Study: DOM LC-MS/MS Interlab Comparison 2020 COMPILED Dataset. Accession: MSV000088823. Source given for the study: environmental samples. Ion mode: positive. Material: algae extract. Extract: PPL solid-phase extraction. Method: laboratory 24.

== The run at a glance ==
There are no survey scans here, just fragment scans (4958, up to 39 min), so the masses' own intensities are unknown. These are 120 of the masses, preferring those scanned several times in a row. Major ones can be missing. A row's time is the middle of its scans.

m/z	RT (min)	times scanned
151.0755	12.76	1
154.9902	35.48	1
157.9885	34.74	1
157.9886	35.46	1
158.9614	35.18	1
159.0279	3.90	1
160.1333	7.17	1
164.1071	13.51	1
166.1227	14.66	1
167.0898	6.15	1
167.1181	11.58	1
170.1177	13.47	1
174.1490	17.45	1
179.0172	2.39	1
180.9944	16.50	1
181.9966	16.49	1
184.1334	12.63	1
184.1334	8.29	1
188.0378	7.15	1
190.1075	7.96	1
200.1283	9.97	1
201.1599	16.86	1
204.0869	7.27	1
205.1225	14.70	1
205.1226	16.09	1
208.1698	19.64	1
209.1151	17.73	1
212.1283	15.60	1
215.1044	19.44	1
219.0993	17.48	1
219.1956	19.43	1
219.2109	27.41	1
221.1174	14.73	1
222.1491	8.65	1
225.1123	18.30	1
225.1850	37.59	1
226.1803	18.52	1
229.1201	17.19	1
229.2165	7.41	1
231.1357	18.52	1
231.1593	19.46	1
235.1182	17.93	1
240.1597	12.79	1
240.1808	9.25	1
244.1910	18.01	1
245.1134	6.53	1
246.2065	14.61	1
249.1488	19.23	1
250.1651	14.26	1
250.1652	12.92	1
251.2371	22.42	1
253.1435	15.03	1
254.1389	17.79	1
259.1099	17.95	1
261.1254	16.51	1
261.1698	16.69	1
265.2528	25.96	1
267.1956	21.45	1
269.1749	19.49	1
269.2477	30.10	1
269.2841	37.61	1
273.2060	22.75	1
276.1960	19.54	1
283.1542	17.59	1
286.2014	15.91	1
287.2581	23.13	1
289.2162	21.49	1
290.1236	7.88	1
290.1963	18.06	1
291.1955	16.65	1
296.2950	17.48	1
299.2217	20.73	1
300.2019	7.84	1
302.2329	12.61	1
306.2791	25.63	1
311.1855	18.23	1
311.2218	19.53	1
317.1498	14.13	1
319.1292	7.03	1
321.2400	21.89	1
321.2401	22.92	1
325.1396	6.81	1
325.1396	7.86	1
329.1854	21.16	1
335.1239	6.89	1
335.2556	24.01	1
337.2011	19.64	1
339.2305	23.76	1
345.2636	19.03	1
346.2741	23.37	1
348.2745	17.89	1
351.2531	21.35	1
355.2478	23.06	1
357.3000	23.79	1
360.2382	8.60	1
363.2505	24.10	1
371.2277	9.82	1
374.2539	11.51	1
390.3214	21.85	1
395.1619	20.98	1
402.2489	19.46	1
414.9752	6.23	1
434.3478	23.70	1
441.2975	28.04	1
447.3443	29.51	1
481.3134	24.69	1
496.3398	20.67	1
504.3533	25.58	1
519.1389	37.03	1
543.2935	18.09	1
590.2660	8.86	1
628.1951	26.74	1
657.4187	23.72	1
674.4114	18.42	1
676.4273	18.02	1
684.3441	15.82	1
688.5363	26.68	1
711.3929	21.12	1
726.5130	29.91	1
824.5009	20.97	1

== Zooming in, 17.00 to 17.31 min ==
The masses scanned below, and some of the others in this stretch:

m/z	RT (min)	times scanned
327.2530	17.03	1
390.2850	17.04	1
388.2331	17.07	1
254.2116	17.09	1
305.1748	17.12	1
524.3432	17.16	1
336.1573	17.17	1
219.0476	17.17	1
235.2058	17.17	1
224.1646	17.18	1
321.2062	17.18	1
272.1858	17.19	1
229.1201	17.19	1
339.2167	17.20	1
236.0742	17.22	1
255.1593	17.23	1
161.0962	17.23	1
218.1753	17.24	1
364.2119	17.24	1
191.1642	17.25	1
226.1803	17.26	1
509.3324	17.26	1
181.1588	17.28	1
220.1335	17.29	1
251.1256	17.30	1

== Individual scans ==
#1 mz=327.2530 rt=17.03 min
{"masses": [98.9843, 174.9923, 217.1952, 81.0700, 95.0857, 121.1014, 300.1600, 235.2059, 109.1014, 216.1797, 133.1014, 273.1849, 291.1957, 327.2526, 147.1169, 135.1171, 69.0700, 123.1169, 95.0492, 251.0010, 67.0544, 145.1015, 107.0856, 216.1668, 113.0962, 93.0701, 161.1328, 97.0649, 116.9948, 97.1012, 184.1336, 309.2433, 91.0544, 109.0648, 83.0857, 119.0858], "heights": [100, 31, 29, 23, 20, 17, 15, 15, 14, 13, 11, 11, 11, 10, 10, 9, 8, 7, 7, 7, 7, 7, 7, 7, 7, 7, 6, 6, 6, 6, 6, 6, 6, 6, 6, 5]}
The ion is C19H35O4+.

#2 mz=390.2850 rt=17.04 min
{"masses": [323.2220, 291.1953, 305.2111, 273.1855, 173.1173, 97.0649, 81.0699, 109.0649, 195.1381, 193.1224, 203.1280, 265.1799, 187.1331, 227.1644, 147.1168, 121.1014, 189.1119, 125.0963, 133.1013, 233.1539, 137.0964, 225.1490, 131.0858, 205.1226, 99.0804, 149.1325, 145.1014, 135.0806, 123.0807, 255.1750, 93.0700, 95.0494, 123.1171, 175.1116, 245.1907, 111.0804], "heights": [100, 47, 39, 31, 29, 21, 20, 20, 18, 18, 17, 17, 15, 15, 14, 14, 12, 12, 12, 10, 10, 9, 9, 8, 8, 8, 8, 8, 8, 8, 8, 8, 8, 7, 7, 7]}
C20H40NO6+; most likely C20H36O6 as [M+NH4]+. No structure assigned. Estimated probability 0.86.
Fragment ions:
  323.2220: C19H31O4+
  305.2111: C19H29O3+
  291.1953: C18H27O3+
  273.1855: C18H25O2+
  245.1907: C17H25O+
  227.1644: C13H23O3+
  205.1226: C13H17O2+
  203.1280: C10H19O4+
  195.1381: C12H19O2+
  193.1224: C12H17O2+
  189.1119: C9H17O4+
  187.1331: C10H19O3+
  175.1116: C12H15O+
  173.1173: C9H17O3+
  149.1325: C11H17+
  147.1168: C11H15+
  145.1014: C11H13+
  137.0964: C9H13O+
  135.0806: C9H11O+
  133.1013: C10H13+
  131.0858: C10H11+
  125.0963: C8H13O+
  123.1171: C9H15+
  123.0807: C8H11O+
  111.0804: C7H11O+
  109.0649: C7H9O+
  99.0804: C6H11O+
  97.0649: C6H9O+
  95.0494: C6H7O+
  93.0700: C7H9+
  81.0699: C6H9+

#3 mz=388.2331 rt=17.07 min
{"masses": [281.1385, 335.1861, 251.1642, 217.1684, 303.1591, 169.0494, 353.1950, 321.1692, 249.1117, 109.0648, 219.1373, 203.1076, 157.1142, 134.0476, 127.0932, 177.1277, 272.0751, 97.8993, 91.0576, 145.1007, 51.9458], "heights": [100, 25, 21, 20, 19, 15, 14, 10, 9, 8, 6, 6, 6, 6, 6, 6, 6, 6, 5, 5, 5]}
The ion is C19H34NO7+.

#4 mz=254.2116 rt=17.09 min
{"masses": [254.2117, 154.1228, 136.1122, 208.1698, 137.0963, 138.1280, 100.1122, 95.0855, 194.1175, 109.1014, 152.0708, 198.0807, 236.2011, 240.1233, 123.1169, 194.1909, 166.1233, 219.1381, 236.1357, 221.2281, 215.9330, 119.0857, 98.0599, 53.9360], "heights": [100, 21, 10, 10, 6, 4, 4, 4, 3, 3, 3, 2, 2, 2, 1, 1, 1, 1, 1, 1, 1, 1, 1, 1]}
The ion is C15H28NO2+. Estimated probability 0.97.
Fragment ions:
  254.2117: C15H28NO2+ precursor
  236.2011: C15H26NO+ (loss of H2O)
  208.1698: C13H22NO+ (loss of C2H6O)
  194.1909: C13H24N+ (loss of C2H4O2)
  166.1233: C10H16NO+ (loss of C5H12O)
  154.1228: C9H16NO+
  138.1280: C9H16N+
  137.0963: C9H13O+
  136.1122: C9H14N+
  123.1169: C9H15+
  109.1014: C8H13+
  100.1122: C6H14N+
  95.0855: C7H11+

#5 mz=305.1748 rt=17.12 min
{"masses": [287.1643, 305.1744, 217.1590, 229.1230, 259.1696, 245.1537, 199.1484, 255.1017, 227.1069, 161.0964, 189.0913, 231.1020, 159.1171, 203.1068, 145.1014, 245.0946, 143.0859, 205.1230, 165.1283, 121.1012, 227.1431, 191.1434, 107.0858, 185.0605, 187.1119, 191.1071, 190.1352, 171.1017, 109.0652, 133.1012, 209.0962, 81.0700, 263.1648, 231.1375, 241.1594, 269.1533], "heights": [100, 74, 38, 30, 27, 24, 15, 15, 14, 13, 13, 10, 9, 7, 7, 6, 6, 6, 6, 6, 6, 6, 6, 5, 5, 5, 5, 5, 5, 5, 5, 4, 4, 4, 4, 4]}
C18H25O4+; most likely C18H24O4 as [M+H]+. No structure assigned. Estimated probability 0.72.
Fragment ions:
  305.1744: C18H25O4+ precursor
  287.1643: C18H23O3+ (loss of H2O)
  263.1648: C16H23O3+ (loss of C2H2O)
  259.1696: C17H23O2+ (loss of CH2O2)
  245.1537: C16H21O2+ (loss of C2H4O2)
  231.1375: C15H19O2+ (loss of C3H6O2)
  231.1020: C14H15O3+ (loss of C4H10O)
  229.1230: C15H17O2+ (loss of C3H8O2)
  227.1431: C16H19O+ (loss of C2H6O3)
  227.1069: C15H15O2+
  217.1590: C15H21O+ (loss of C3H4O3)
  209.0962: C15H13O+
  205.1230: C13H17O2+
  203.1068: C13H15O2+
  199.1484: C15H19+
  191.1434: C13H19O+
  191.1071: C12H15O2+
  189.0913: C12H13O2+
  187.1119: C13H15O+
  171.1017: C9H15O3+
  165.1283: C11H17O+
  161.0964: C11H13O+
  159.1171: C12H15+
  145.1014: C11H13+
  143.0859: C11H11+
  133.1012: C10H13+
  109.0652: C7H9O+
  107.0858: C8H11+
  81.0700: C6H9+
Candidates for C18H24O4 [M+H]+, with the chance of each:
  0.10 CC(C=CC1(O)C(C)=C(C2CC2)C(=O)CC1(C)C)=CC(=O)O
  0.04 CC1CCC2C3=C1C(=O)OC3(O)C1(C)CC(=O)CC1CC2C
  0.86 other

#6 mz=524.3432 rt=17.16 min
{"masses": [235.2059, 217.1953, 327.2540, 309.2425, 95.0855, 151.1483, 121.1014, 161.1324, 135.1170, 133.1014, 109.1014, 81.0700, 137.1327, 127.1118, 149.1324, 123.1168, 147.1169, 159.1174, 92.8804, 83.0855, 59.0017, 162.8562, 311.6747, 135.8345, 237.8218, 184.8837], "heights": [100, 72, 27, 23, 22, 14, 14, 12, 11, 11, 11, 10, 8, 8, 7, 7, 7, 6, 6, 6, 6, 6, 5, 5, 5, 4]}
Ranked ion formulas (unconfirmed): C25H50NO10+ 0.74. The first would be C25H46O10 as [M+NH4]+. Under C25H50NO10+: assigned ions: 327.2540 C19H35O4+, 235.2059 C16H27O+, 217.1953 C16H25+, 161.1324 C12H17+, 159.1174 C12H15+, 151.1483 C11H19+, 149.1324 C11H17+, 147.1169 C11H15+, 137.1327 C10H17+, 135.1170 C10H15+, 133.1014 C10H13+, 127.1118 C8H15O+, 123.1168 C9H15+, 109.1014 C8H13+, 95.0855 C7H11+, 83.0855 C6H11+, 81.0700 C6H9+. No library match.

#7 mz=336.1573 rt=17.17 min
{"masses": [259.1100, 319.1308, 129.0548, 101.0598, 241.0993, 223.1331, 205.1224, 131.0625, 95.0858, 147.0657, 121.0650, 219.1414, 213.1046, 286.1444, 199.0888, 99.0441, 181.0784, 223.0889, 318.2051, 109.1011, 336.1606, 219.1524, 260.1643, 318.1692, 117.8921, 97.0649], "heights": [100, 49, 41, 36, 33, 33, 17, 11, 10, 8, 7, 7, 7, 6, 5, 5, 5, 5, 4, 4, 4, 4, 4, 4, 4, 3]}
C15H27ClNO5+; most likely C15H23ClO5 as [M+NH4]+. No structure assigned. Estimated probability 0.77.
Fragment ions:
  336.1606: C15H27ClNO5+ precursor
  319.1308: C15H24ClO5+ (loss of NH3)
  259.1100: C13H20ClO3+ (loss of C2H7NO2)
  241.0993: C13H18ClO2+
  223.1331: C13H19O3+
  223.0889: C13H16ClO+
  213.1046: C12H18ClO+
  205.1224: C13H17O2+
  199.0888: C11H16ClO+
  181.0784: C11H14Cl+
  147.0657: C6H11O4+
  131.0625: C7H12Cl+
  129.0548: C6H9O3+
  121.0650: C8H9O+
  109.1011: C8H13+
  101.0598: C5H9O2+
  99.0441: C5H7O2+
  95.0858: C7H11+

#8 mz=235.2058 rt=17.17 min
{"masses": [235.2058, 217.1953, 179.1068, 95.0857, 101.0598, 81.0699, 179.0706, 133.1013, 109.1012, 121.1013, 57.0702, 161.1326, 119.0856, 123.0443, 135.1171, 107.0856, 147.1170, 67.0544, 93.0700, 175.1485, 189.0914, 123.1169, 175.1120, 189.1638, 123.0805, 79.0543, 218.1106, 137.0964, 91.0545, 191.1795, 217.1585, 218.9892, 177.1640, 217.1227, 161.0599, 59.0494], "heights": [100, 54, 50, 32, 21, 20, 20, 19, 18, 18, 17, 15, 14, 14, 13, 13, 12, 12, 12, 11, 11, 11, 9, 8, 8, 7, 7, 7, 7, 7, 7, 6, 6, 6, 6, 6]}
The ion is C16H27O+. Estimated probability 0.99.
Fragment ions:
  235.2058: C16H27O+ precursor
  217.1953: C16H25+ (loss of H2O)
  191.1795: C14H23+ (loss of C2H4O)
  189.1638: C14H21+ (loss of C2H6O)
  177.1640: C13H21+ (loss of C3H6O)
  175.1485: C13H19+ (loss of C3H8O)
  161.1326: C12H17+ (loss of C4H10O)
  147.1170: C11H15+ (loss of C5H12O)
  137.0964: C9H13O+ (loss of C7H14)
  135.1171: C10H15+
  133.1013: C10H13+
  123.1169: C9H15+
  123.0805: C8H11O+
  119.0856: C9H11+
  109.1012: C8H13+
  107.0856: C8H11+
  95.0857: C7H11+
  93.0700: C7H9+
  91.0545: C7H7+
  81.0699: C6H9+
  79.0543: C6H7+
  67.0544: C5H7+
  59.0494: C3H7O+
  57.0702: C4H9+

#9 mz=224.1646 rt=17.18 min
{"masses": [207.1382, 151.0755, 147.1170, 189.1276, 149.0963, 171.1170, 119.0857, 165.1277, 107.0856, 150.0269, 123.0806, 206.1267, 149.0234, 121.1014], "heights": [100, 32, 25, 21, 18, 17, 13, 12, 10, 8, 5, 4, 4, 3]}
The ion is C13H22NO2+. Estimated probability 0.99.
Fragment ions:
  207.1382: C13H19O2+ (loss of NH3)
  189.1276: C13H17O+ (loss of H2O + NH3)
  171.1170: C13H15+ (loss of 2 H2O + NH3)
  165.1277: C11H17O+ (loss of C2H5NO)
  151.0755: C9H11O2+ (loss of C4H11N)
  149.0963: C10H13O+ (loss of C3H9NO)
  147.1170: C11H15+ (loss of C2H7NO2)
  123.0806: C8H11O+
  119.0857: C9H11+
  107.0856: C8H11+

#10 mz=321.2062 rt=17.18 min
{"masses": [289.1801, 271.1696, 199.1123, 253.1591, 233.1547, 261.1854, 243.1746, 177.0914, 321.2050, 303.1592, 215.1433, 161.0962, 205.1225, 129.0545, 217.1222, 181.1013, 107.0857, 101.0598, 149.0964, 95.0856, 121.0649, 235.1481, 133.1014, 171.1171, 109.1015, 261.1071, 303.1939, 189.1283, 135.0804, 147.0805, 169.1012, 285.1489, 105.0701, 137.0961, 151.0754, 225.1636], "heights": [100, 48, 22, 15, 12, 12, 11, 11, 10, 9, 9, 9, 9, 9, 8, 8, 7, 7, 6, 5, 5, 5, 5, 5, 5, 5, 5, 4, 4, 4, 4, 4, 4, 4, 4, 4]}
The ion is C19H29O4+. Estimated probability 1.00. Likely class: Fatty Acyls.
Fragment ions:
  321.2050: C19H29O4+ precursor
  289.1801: C18H25O3+ (loss of CH4O)
  271.1696: C18H23O2+
  261.1854: C17H25O2+ (loss of C2H4O2)
  253.1591: C18H21O+
  243.1746: C17H23O+ (loss of C2H6O3)
  235.1481: C18H19+
  233.1547: C15H21O2+ (loss of C4H8O2)
  217.1222: C14H17O2+
  215.1433: C15H19O+
  205.1225: C13H17O2+
  189.1283: C13H17O+
  177.0914: C11H13O2+
  171.1171: C13H15+
  169.1012: C13H13+
  161.0962: C11H13O+
  149.0964: C10H13O+
  147.0805: C10H11O+
  135.0804: C9H11O+
  133.1014: C10H13+
  129.0545: C6H9O3+
  121.0649: C8H9O+
  109.1015: C8H13+
  107.0857: C8H11+
  105.0701: C8H9+
  101.0598: C5H9O2+
  95.0856: C7H11+

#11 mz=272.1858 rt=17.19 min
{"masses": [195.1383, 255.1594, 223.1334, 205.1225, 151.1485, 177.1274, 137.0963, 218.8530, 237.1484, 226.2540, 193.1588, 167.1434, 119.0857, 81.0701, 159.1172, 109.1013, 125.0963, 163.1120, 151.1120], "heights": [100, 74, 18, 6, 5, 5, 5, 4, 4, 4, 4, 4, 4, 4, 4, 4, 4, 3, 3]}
The ion is C14H26NO4+. Estimated probability 1.00.
Fragment ions:
  255.1594: C14H23O4+ (loss of NH3)
  237.1484: C14H21O3+ (loss of H2O + NH3)
  223.1334: C13H19O3+
  205.1225: C13H17O2+
  195.1383: C12H19O2+ (loss of C2H7NO2)
  193.1588: C13H21O+ (loss of CH5NO3)
  177.1274: C12H17O+
  151.1485: C11H19+
  137.0963: C9H13O+

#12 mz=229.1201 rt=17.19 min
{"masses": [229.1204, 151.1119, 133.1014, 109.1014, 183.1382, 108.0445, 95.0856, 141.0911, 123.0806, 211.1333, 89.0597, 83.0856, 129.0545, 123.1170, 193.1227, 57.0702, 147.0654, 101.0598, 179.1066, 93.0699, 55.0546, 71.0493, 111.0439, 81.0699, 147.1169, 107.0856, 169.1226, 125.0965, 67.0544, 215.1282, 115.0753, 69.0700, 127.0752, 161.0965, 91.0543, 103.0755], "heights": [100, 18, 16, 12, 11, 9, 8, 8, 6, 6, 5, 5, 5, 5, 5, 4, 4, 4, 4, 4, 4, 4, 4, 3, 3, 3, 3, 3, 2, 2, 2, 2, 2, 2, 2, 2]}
The ion is C13H18NaO2+. Another ion of the same compound would help confirm this. Estimated probability 0.98.
Fragment ions:
  229.1204: C13H18NaO2+ precursor
  193.1227: C12H17O2+ (loss of CHNa)
  179.1066: C11H15O2+ (loss of C2H3Na)
  169.1226: C10H17O2+ (loss of C3HNa)
  161.0965: C11H13O+ (loss of C2H5NaO)
  151.1119: C10H15O+ (loss of C3H3NaO)
  147.1169: C11H15+ (loss of C2H3NaO2)
  141.0911: C8H13O2+ (loss of C5H5Na)
  133.1014: C10H13+ (loss of C3H5NaO2)
  127.0752: C7H11O2+
  125.0965: C8H13O+
  123.1170: C9H15+
  123.0806: C8H11O+
  115.0753: C6H11O2+
  111.0439: C6H7O2+
  109.1014: C8H13+
  107.0856: C8H11+
  103.0755: C5H11O2+
  101.0598: C5H9O2+
  95.0856: C7H11+
  93.0699: C7H9+
  91.0543: C7H7+
  83.0856: C6H11+
  81.0699: C6H9+
  71.0493: C4H7O+
  69.0700: C5H9+
  67.0544: C5H7+
  57.0702: C4H9+
  55.0546: C4H7+

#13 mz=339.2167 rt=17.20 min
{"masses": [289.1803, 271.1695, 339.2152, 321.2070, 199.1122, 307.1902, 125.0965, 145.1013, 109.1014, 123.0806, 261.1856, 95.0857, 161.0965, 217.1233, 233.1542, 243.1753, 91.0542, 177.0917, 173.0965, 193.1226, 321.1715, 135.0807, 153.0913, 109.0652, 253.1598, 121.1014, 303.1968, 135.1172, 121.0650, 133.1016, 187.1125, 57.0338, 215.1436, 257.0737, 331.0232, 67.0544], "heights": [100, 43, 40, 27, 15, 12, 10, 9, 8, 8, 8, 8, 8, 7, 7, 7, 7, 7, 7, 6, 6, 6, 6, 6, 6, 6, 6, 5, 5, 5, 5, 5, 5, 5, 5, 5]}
The ion is C19H31O5+. Estimated probability 0.99.
Fragment ions:
  339.2152: C19H31O5+ precursor
  321.2070: C19H29O4+ (loss of H2O)
  307.1902: C18H27O4+ (loss of CH4O)
  303.1968: C19H27O3+ (loss of 2 H2O)
  289.1803: C18H25O3+
  271.1695: C18H23O2+
  261.1856: C17H25O2+ (loss of C2H6O3)
  253.1598: C18H21O+
  243.1753: C17H23O+
  233.1542: C15H21O2+
  193.1226: C12H17O2+
  177.0917: C11H13O2+
  173.0965: C12H13O+
  161.0965: C11H13O+
  153.0913: C9H13O2+
  145.1013: C11H13+
  135.1172: C10H15+
  135.0807: C9H11O+
  133.1016: C10H13+
  125.0965: C8H13O+
  123.0806: C8H11O+
  121.0650: C8H9O+
  109.1014: C8H13+
  109.0652: C7H9O+
  95.0857: C7H11+
  91.0542: C7H7+
  67.0544: C5H7+
  57.0338: C3H5O+

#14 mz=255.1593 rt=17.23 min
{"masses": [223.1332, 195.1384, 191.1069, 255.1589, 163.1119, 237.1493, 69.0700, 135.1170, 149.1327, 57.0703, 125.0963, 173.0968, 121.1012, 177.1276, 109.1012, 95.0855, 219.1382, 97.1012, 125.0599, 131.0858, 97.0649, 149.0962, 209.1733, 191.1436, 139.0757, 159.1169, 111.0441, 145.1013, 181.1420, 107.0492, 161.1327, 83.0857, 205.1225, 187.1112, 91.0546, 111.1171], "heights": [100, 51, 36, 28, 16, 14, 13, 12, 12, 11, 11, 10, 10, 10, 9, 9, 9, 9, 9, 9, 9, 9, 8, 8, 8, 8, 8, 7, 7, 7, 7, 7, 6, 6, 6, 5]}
The ion is C14H23O4+. Estimated probability 1.00.
Fragment ions:
  255.1589: C14H23O4+ precursor
  237.1493: C14H21O3+ (loss of H2O)
  223.1332: C13H19O3+ (loss of CH4O)
  219.1382: C14H19O2+ (loss of 2 H2O)
  205.1225: C13H17O2+
  195.1384: C12H19O2+ (loss of C2H4O2)
  191.1436: C13H19O+ (loss of CH2O2 + H2O)
  191.1069: C12H15O2+
  187.1112: C13H15O+
  177.1276: C12H17O+ (loss of C2H6O3)
  173.0968: C12H13O+
  163.1119: C11H15O+ (loss of C3H8O3)
  161.1327: C12H17+ (loss of C2H6O4)
  159.1169: C12H15+
  149.1327: C11H17+
  149.0962: C10H13O+
  145.1013: C11H13+
  139.0757: C8H11O2+
  135.1170: C10H15+
  131.0858: C10H11+
  125.0963: C8H13O+
  125.0599: C7H9O2+
  111.1171: C8H15+
  111.0441: C6H7O2+
  109.1012: C8H13+
  107.0492: C7H7O+
  97.1012: C7H13+
  97.0649: C6H9O+
  95.0855: C7H11+
  91.0546: C7H7+
  83.0857: C6H11+
  69.0700: C5H9+
  57.0703: C4H9+

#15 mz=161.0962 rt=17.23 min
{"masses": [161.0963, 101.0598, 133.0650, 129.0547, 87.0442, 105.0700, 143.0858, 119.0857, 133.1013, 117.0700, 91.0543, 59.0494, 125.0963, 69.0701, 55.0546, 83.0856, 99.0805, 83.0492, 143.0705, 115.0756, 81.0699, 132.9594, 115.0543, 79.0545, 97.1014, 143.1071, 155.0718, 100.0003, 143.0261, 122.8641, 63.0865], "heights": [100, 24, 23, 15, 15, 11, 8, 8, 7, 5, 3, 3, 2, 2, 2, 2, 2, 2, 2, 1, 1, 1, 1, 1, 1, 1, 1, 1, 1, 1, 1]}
The ion is C11H13O+. Estimated probability 0.94.
Fragment ions:
  161.0963: C11H13O+ precursor
  143.0858: C11H11+ (loss of H2O)
  133.1013: C10H13+ (loss of CO)
  133.0650: C9H9O+ (loss of C2H4)
  119.0857: C9H11+ (loss of C2H2O)
  117.0700: C9H9+ (loss of C2H4O)
  115.0543: C9H7+ (loss of C2H6O)
  105.0700: C8H9+ (loss of C3H4O)
  91.0543: C7H7+ (loss of C4H6O)
  83.0492: C5H7O+ (loss of C6H6)
  81.0699: C6H9+ (loss of C5H4O)
  79.0545: C6H7+ (loss of C5H6O)
  69.0701: C5H9+ (loss of C6H4O)
  59.0494: C3H7O+
  55.0546: C4H7+

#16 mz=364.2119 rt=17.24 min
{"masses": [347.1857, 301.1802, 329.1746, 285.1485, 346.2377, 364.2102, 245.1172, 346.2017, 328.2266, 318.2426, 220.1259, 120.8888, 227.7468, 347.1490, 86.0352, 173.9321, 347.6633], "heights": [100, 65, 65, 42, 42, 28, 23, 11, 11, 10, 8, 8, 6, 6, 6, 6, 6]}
The ion is C20H30NO5+. Estimated probability 0.99.
Fragment ions:
  364.2102: C20H30NO5+ precursor
  347.1857: C20H27O5+ (loss of NH3)
  346.2017: C20H28NO4+ (loss of H2O)
  329.1746: C20H25O4+ (loss of H2O + NH3)
  301.1802: C19H25O3+ (loss of CH5NO2)
  285.1485: C18H21O3+
  245.1172: C15H17O3+

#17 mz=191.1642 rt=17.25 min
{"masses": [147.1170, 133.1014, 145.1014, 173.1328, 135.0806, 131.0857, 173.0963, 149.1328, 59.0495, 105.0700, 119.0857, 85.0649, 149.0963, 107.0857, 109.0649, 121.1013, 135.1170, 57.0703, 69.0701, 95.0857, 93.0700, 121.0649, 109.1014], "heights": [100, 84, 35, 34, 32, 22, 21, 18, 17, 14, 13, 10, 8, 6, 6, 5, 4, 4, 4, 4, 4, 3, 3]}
C10H23O3+; most likely C10H22O3 as [M+H]+. No structure assigned. Some main peaks are unassigned, so the spectrum may be mixed.

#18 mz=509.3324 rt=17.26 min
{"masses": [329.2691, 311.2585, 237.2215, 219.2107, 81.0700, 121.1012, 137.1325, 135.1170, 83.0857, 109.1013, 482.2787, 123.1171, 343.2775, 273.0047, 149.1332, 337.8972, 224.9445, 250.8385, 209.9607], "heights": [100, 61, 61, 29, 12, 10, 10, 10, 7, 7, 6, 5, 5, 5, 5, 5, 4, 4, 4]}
C25H49O10+; most likely C25H48O10 as [M+H]+. No structure assigned. Estimated probability 0.98.
Fragment ions:
  329.2691: C19H37O4+
  311.2585: C19H35O3+
  237.2215: C16H29O+
  219.2107: C16H27+
  149.1332: C11H17+
  137.1325: C10H17+
  135.1170: C10H15+
  123.1171: C9H15+
  109.1013: C8H13+
  83.0857: C6H11+
  81.0700: C6H9+

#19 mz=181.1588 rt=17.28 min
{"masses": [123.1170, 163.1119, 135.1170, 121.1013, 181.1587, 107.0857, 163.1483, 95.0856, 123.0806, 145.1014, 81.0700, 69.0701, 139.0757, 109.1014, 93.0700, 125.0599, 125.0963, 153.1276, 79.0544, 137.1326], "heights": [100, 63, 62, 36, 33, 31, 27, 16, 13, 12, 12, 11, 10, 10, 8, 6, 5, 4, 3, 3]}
The ion is C12H21O+. Another ion of the same compound would help confirm this. Estimated probability 0.96.
Fragment ions:
  181.1587: C12H21O+ precursor
  163.1483: C12H19+ (loss of H2O)
  135.1170: C10H15+ (loss of C2H6O)
  125.0963: C8H13O+ (loss of C4H8)
  123.1170: C9H15+ (loss of C3H6O)
  123.0806: C8H11O+ (loss of C4H10)
  109.1014: C8H13+ (loss of C4H8O)
  107.0857: C8H11+ (loss of C4H10O)
  95.0856: C7H11+ (loss of C5H10O)
  93.0700: C7H9+ (loss of C5H12O)
  81.0700: C6H9+
  69.0701: C5H9+

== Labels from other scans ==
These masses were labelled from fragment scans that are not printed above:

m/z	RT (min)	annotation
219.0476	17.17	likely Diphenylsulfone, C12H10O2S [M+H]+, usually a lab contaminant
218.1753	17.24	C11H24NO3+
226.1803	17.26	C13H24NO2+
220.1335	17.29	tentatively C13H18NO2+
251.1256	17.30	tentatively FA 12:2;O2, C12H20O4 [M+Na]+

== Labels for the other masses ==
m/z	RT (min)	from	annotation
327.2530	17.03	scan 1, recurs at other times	probably C19H35O4+ (perhaps background, or a peak's tail)
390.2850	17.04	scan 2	probably C20H36O6 [M+NH4]+
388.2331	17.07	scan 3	probably C19H34NO7+
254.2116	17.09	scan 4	C15H28NO2+
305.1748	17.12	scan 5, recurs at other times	probably C18H24O4 [M+H]+ (perhaps background, or a peak's tail)
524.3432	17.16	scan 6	no label
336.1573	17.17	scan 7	probably C15H23ClO5 [M+NH4]+
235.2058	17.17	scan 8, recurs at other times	C16H27O+ (perhaps background, or a peak's tail)
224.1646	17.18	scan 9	C13H22NO2+
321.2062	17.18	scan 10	C19H29O4+
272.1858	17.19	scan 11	C14H26NO4+
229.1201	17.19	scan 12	probably C13H18NaO2+
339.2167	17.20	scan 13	C19H31O5+
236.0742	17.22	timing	probably [M+NH4]+ of the molecule that gives 219.0476 (likely Diphenylsulfone), usually a lab contaminant
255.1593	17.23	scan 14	C14H23O4+
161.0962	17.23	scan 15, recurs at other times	C11H13O+ (perhaps background, or a peak's tail)
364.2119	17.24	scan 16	C20H30NO5+
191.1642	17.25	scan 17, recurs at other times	probably C10H22O3 [M+H]+ (the spectrum may be mixed) (perhaps background, or a peak's tail)
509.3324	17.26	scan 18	probably C25H48O10 [M+H]+
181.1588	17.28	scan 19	probably C12H21O+

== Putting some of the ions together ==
- At 17.17 min, 2 masses probably come from one molecule, likely Diphenylsulfone (C12H10O2S), usually a lab contaminant: 219.0476 [M+H]+ and 236.0742 [M+NH4]+.